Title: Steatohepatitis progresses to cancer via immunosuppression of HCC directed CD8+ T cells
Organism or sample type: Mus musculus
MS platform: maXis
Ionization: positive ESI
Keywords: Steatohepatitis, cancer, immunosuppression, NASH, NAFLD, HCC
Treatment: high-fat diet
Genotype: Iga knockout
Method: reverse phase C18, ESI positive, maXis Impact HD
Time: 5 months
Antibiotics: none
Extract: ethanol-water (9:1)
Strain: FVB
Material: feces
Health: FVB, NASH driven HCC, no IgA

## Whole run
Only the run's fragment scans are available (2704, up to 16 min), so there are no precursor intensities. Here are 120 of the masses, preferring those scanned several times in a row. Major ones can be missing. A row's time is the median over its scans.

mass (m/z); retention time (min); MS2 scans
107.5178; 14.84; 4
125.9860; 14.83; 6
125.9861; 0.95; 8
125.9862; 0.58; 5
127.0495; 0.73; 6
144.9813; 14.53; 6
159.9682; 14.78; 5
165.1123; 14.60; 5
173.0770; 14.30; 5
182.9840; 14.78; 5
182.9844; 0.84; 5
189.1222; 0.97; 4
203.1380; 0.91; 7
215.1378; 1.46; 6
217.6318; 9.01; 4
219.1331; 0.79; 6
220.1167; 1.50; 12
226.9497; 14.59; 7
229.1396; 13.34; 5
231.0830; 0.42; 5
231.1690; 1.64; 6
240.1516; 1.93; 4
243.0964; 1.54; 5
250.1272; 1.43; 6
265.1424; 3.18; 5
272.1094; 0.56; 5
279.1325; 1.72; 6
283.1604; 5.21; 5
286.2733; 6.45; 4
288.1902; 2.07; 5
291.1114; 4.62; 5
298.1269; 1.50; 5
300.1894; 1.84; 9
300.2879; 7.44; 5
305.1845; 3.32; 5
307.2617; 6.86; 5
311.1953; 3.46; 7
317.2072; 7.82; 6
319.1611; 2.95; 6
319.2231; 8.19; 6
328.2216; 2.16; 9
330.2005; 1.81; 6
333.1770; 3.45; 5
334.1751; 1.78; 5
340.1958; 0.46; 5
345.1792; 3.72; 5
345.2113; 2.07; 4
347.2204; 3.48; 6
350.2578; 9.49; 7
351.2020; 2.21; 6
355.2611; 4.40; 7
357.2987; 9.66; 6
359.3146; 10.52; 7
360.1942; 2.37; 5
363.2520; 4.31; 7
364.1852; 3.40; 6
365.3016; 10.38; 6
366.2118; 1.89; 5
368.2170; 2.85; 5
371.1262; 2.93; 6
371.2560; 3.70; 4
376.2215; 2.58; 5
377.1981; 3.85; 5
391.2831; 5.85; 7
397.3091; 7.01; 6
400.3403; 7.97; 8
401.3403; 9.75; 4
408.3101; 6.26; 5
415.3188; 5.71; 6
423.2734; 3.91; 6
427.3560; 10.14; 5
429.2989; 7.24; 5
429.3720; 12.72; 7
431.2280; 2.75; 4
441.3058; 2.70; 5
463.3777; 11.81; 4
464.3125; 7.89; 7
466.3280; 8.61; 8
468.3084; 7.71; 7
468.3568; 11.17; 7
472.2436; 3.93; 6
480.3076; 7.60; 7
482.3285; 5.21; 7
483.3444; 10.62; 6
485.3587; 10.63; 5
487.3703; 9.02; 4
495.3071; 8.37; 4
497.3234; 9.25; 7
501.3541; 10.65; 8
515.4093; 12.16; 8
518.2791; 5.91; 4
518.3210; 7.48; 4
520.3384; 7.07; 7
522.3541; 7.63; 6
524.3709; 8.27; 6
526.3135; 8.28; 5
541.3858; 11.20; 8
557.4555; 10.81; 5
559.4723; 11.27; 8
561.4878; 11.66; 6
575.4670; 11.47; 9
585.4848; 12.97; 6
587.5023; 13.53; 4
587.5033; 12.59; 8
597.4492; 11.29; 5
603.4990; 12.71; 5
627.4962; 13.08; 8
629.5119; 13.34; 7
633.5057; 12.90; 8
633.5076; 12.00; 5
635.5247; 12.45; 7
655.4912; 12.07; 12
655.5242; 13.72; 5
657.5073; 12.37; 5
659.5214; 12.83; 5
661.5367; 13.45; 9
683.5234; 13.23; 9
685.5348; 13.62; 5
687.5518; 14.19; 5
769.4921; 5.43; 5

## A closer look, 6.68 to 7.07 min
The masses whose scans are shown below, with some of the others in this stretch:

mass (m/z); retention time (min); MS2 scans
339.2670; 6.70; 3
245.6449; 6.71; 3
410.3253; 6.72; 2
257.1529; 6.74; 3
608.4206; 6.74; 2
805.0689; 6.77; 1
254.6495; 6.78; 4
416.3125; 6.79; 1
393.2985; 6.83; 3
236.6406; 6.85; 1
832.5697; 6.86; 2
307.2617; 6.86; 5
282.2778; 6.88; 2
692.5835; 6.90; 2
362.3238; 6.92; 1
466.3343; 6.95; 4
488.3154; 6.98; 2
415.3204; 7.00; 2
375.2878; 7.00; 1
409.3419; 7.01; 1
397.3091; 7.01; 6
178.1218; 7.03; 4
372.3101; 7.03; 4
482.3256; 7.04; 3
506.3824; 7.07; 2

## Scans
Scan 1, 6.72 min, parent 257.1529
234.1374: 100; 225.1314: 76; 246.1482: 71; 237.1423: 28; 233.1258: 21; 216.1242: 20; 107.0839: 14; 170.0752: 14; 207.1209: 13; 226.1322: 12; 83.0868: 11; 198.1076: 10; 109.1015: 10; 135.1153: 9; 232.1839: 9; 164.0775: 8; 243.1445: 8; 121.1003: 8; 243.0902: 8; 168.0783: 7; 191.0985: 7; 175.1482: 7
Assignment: Low-mass fragments fit 121.1003 C9H13+, 109.1015 C8H13+. No confident formula. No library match.

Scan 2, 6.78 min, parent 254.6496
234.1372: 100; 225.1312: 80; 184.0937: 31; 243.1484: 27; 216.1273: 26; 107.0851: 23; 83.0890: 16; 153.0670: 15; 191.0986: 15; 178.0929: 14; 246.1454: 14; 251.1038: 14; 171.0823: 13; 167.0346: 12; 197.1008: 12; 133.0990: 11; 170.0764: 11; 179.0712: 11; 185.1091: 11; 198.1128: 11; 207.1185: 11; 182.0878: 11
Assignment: No confident formula. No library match.

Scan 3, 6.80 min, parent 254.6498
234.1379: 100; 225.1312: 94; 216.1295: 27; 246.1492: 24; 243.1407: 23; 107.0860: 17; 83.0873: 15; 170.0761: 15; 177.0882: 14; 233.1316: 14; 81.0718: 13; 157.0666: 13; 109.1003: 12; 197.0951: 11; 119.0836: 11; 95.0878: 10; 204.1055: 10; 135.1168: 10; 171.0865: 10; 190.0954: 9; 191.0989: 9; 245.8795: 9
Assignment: No confident formula. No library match.

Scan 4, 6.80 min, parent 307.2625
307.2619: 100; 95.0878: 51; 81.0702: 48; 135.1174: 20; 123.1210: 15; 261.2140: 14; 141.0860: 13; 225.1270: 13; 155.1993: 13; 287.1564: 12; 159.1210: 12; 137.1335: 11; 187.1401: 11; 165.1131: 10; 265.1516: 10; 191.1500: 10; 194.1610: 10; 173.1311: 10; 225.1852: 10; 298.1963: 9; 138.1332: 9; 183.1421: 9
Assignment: Fragment formulas: 225.1852 C14H25O2+, 135.1174 C10H15+, 81.0702 C6H9+. Ion formula C20H35O2+; adduct and structure open.

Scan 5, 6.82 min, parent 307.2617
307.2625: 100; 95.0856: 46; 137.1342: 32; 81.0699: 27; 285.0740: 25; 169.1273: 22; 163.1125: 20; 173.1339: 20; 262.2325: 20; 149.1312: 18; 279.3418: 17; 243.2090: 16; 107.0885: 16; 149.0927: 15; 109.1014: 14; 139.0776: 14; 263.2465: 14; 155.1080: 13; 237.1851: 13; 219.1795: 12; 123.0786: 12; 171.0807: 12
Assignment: Fragments: 243.2090 C18H27+, 149.1312 C11H17+, 95.0856 C7H11+, 81.0699 C6H9+. Ion formula C20H35O2+; adduct and structure open. Some main peaks are unassigned, so the spectrum may be mixed.

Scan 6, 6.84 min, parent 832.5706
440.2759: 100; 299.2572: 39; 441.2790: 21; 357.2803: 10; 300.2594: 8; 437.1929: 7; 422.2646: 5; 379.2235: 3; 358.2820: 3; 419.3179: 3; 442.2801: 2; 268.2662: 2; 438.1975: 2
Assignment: Best ion formula, uncertain: C40H86N3O10S2+. This ion alone may not settle the call.

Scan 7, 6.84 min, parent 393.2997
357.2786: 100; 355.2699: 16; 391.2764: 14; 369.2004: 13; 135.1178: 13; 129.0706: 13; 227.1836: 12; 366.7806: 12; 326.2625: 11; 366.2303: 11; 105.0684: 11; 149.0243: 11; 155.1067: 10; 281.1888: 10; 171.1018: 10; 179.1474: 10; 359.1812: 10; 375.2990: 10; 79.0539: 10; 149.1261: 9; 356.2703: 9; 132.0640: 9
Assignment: Mass differences fit 2 H2O to 357.2786. Fragments: 357.2786 C24H37O2+, 155.1067 C9H15O2+, 129.0706 C10H9+, 105.0684 C8H9+. Best ion formula, uncertain: C24H41O4+.

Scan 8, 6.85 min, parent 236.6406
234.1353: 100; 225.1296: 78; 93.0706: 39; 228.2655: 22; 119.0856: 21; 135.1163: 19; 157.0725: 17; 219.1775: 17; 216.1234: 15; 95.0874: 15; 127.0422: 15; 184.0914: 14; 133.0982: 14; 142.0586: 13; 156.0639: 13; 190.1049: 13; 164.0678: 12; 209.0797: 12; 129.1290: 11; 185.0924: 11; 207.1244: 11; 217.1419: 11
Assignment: No confident formula. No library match.

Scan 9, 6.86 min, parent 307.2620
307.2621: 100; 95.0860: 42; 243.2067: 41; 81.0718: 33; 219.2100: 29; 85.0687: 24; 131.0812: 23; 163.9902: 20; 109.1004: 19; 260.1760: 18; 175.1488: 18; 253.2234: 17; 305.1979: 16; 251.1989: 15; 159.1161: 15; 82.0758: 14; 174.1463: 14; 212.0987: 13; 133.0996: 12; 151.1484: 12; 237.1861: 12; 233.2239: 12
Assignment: Mass differences fit C4H8 to 251.1989. Assigned ions: 251.1989 C16H27O2+, 219.2100 C16H27+, 175.1488 C13H19+, 159.1161 C12H15+, 109.1004 C8H13+, 95.0860 C7H11+. Ion formula C20H35O2+; adduct and structure open. Some main peaks are unassigned, so the spectrum may be mixed.

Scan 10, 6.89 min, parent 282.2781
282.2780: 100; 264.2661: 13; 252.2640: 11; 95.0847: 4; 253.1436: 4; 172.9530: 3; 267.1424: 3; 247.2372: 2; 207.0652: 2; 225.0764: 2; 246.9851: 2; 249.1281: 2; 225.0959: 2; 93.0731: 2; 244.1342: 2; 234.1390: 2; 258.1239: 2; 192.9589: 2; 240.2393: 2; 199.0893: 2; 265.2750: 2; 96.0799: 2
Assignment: Fragment formulas: 264.2661 C18H34N+, 96.0799 C6H10N+, 95.0847 C7H11+. Ion formula C18H36NO+; adduct and structure open.

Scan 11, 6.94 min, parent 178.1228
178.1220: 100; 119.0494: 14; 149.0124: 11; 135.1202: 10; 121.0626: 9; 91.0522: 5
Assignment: Mass differences fit C3H9N to 119.0494. Best ion formula, uncertain: C11H16NO+.

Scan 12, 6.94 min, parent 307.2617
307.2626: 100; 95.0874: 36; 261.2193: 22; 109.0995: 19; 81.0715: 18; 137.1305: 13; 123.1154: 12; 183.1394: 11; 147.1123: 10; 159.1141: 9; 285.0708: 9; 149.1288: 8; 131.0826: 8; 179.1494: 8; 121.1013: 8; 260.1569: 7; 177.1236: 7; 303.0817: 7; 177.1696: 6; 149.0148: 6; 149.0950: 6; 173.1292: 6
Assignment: Mass differences fit C2H6O to 261.2193. Peaks explained: 261.2193 C18H29O+, 123.1154 C9H15+, 121.1013 C9H13+. Ion formula C20H35O2+; adduct and structure open.

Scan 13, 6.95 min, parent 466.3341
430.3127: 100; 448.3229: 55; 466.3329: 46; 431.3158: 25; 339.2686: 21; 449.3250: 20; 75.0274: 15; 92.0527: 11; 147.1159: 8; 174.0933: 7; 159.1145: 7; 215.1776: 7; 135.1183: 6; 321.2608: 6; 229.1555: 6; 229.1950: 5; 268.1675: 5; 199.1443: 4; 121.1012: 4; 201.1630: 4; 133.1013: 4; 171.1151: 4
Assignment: Mass differences fit H2O to 448.3229, 2 H2O to 430.3127. Assigned product ions: 448.3229 C27H46NO2S+, 430.3127 C27H44NOS+, 92.0527 C3H10NS+. Tentatively CSCCNC(=O)CCC(C)C1CCC2C3CCC4CC(O)CCC4(C)C3CC(O)C12C or a related isomer (C27H47NO3S, [M+H]+). Class: Steroids and steroid derivatives.
Structure candidates for C27H47NO3S [M+H]+, most likely first:
  CSCCNC(=O)CCC(C)C1CCC2C3CCC4CC(O)CCC4(C)C3CC(O)C12C: 0.41
  CSCCNC(=O)CCC(C)C1CCC2C3C(O)CC4CC(O)CCC4(C)C3CCC12C: 0.21
  something else: 0.38

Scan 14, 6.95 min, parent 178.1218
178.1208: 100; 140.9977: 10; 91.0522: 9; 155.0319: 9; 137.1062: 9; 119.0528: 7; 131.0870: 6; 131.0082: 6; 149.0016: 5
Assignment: Best ion formula, uncertain: C11H16NO+.

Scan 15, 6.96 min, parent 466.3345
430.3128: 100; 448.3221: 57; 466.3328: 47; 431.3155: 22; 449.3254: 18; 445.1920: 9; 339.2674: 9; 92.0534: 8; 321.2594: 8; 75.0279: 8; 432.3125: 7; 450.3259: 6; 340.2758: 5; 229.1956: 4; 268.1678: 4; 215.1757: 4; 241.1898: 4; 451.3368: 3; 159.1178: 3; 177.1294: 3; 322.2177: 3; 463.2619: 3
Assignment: Mass differences fit H2O to 448.3221, 2 H2O to 430.3128. Fragment formulas: 448.3221 C27H46NO2S+, 430.3128 C27H44NOS+. Tentatively CSCCNC(=O)CCC(C)C1CCC2C3CCC4CC(O)CCC4(C)C3CC(O)C12C or a related isomer (C27H47NO3S, [M+H]+). Class: Steroids and steroid derivatives.
Structure candidates for C27H47NO3S [M+H]+, most likely first:
  CSCCNC(=O)CCC(C)C1CCC2C3CCC4CC(O)CCC4(C)C3CC(O)C12C: 0.41
  CSCCNC(=O)CCC(C)C1CCC2C3C(O)CC4CC(O)CCC4(C)C3CCC12C: 0.21
  something else: 0.38

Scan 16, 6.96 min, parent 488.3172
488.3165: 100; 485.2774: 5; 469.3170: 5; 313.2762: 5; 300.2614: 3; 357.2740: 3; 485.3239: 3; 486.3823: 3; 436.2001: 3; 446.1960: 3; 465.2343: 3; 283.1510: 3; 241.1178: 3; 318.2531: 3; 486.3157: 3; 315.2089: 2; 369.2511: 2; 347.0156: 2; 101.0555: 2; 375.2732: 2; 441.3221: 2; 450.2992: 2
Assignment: Elutes with scan 13, and the two masses fit one molecule, C27H47NO3S, as [M+H]+ there and [M+Na]+ here. So this ion is probably C27H47NNaO3S+.

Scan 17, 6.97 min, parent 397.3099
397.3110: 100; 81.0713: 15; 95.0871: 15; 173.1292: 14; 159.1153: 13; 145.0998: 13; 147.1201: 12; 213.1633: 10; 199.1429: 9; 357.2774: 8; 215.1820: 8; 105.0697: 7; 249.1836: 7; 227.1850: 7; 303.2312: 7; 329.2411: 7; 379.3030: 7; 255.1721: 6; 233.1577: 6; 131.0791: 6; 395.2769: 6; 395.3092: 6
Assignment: Fragment formulas: 357.2774 C24H37O2+, 249.1836 C16H25O2+, 213.1633 C16H21+, 159.1153 C12H15+, 145.0998 C11H13+, 105.0697 C8H9+. Best ion formula, uncertain: C27H41O2+.

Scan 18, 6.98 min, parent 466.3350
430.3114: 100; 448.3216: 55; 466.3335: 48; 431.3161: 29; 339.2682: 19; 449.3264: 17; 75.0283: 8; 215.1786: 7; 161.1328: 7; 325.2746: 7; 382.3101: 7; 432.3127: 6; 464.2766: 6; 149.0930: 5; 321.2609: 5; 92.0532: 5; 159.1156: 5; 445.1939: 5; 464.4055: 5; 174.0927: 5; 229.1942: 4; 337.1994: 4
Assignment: Tentatively CSCCNC(=O)CCC(C)C1CCC2C3CCC4CC(O)CCC4(C)C3CC(O)C12C or a related isomer (C27H47NO3S, [M+H]+). Class: Steroids and steroid derivatives.
Structure candidates for C27H47NO3S [M+H]+, most likely first:
  CSCCNC(=O)CCC(C)C1CCC2C3CCC4CC(O)CCC4(C)C3CC(O)C12C: 0.41
  CSCCNC(=O)CCC(C)C1CCC2C3C(O)CC4CC(O)CCC4(C)C3CCC12C: 0.21
  something else: 0.38

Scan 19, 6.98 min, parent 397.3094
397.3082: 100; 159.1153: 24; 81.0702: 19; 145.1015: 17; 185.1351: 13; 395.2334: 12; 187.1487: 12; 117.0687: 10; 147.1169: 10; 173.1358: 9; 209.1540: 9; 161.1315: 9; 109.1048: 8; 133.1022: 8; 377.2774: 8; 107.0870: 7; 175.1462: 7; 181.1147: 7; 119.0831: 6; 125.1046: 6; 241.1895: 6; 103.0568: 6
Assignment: Peaks explained: 187.1487 C14H19+, 159.1153 C12H15+, 147.1169 C11H15+, 145.1015 C11H13+, 117.0687 C9H9+, 81.0702 C6H9+. Ion formula C27H41O2+; adduct and structure open.

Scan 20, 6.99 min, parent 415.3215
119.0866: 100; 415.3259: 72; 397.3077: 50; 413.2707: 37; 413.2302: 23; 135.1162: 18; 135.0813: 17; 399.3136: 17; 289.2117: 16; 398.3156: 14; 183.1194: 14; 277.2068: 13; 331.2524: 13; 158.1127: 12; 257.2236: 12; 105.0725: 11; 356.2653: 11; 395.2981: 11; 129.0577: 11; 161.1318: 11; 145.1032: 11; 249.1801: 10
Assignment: Low-mass fragments fit 161.1318 C12H17+, 135.1162 C10H15+. No confident formula. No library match.

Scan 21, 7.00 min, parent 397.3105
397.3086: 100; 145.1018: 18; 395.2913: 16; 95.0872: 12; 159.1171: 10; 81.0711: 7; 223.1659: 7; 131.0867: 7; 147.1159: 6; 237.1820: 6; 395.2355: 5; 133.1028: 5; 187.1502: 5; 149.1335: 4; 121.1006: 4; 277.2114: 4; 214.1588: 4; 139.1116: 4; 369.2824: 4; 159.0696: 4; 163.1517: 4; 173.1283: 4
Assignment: Ion formula C27H41O2+; adduct and structure open. A better scan would help confirm this.

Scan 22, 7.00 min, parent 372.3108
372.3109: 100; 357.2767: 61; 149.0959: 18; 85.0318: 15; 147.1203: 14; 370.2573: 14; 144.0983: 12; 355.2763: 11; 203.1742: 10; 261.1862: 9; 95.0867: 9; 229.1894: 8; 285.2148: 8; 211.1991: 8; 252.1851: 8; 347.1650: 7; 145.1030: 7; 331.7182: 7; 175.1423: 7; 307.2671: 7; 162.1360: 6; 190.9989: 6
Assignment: Ion formula C21H42NO4+; adduct and structure open. A better scan would help confirm this.

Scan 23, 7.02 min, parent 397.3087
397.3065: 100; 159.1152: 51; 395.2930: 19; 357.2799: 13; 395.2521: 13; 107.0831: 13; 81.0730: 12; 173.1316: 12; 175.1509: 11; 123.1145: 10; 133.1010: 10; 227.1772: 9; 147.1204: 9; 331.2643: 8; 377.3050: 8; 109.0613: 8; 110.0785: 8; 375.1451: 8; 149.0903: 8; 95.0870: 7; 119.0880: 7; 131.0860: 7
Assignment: Fragments: 357.2799 C24H37O2+, 159.1152 C12H15+. Ion formula C27H41O2+; adduct and structure open.

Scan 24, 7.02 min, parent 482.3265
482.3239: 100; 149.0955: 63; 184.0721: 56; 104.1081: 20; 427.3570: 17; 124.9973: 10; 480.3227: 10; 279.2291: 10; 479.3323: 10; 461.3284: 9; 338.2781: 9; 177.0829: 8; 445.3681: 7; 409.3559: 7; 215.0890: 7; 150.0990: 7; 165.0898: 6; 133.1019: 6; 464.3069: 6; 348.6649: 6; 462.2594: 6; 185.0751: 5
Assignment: Low-mass fragments fit 133.1019 C10H13+. No confident formula. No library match.

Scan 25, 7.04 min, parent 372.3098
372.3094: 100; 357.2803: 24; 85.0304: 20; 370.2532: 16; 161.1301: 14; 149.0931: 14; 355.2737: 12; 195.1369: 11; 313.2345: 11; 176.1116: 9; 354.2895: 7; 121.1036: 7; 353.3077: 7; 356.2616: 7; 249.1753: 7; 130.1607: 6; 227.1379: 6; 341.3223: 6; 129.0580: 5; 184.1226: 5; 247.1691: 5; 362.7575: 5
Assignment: Best ion formula, uncertain: C21H42NO4+.

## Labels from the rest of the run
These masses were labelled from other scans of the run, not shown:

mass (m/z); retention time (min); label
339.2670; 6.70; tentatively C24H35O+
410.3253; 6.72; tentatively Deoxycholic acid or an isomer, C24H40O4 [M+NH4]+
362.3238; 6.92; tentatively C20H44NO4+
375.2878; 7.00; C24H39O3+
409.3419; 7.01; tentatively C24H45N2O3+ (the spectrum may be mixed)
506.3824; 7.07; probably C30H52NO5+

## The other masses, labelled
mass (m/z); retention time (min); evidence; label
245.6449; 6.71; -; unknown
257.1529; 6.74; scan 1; unknown
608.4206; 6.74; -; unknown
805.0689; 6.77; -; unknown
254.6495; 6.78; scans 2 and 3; unknown
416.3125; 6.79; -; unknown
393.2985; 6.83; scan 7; tentatively C24H41O4+
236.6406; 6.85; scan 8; unknown
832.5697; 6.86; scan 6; tentatively C40H86N3O10S2+
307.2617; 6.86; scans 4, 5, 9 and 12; probably C20H35O2+
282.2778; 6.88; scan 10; probably C18H36NO+
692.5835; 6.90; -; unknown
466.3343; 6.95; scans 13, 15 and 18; tentatively CSCCNC(=O)CCC(C)C1CCC2C3CCC4CC(O)CCC4(C)C3CC(O)C12C or an isomer, C27H47NO3S [M+H]+
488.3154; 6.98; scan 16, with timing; probably [M+Na]+ of the molecule that gives 466.3343 (C27H47NO3S)
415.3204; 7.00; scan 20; unknown
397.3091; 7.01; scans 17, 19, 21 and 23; tentatively C27H41O2+
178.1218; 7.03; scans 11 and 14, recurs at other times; tentatively C11H16NO+ (perhaps background, or a peak's tail)
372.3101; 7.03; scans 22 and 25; probably C21H42NO4+
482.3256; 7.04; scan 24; unknown

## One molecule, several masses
- At 6.95 min, 2 masses probably come from one molecule, tentatively CSCCNC(=O)CCC(C)C1CCC2C3CCC4CC(O)CCC4(C)C3CC(O)C12C or an isomer (C27H47NO3S): 466.3343 [M+H]+ and 488.3154 [M+Na]+.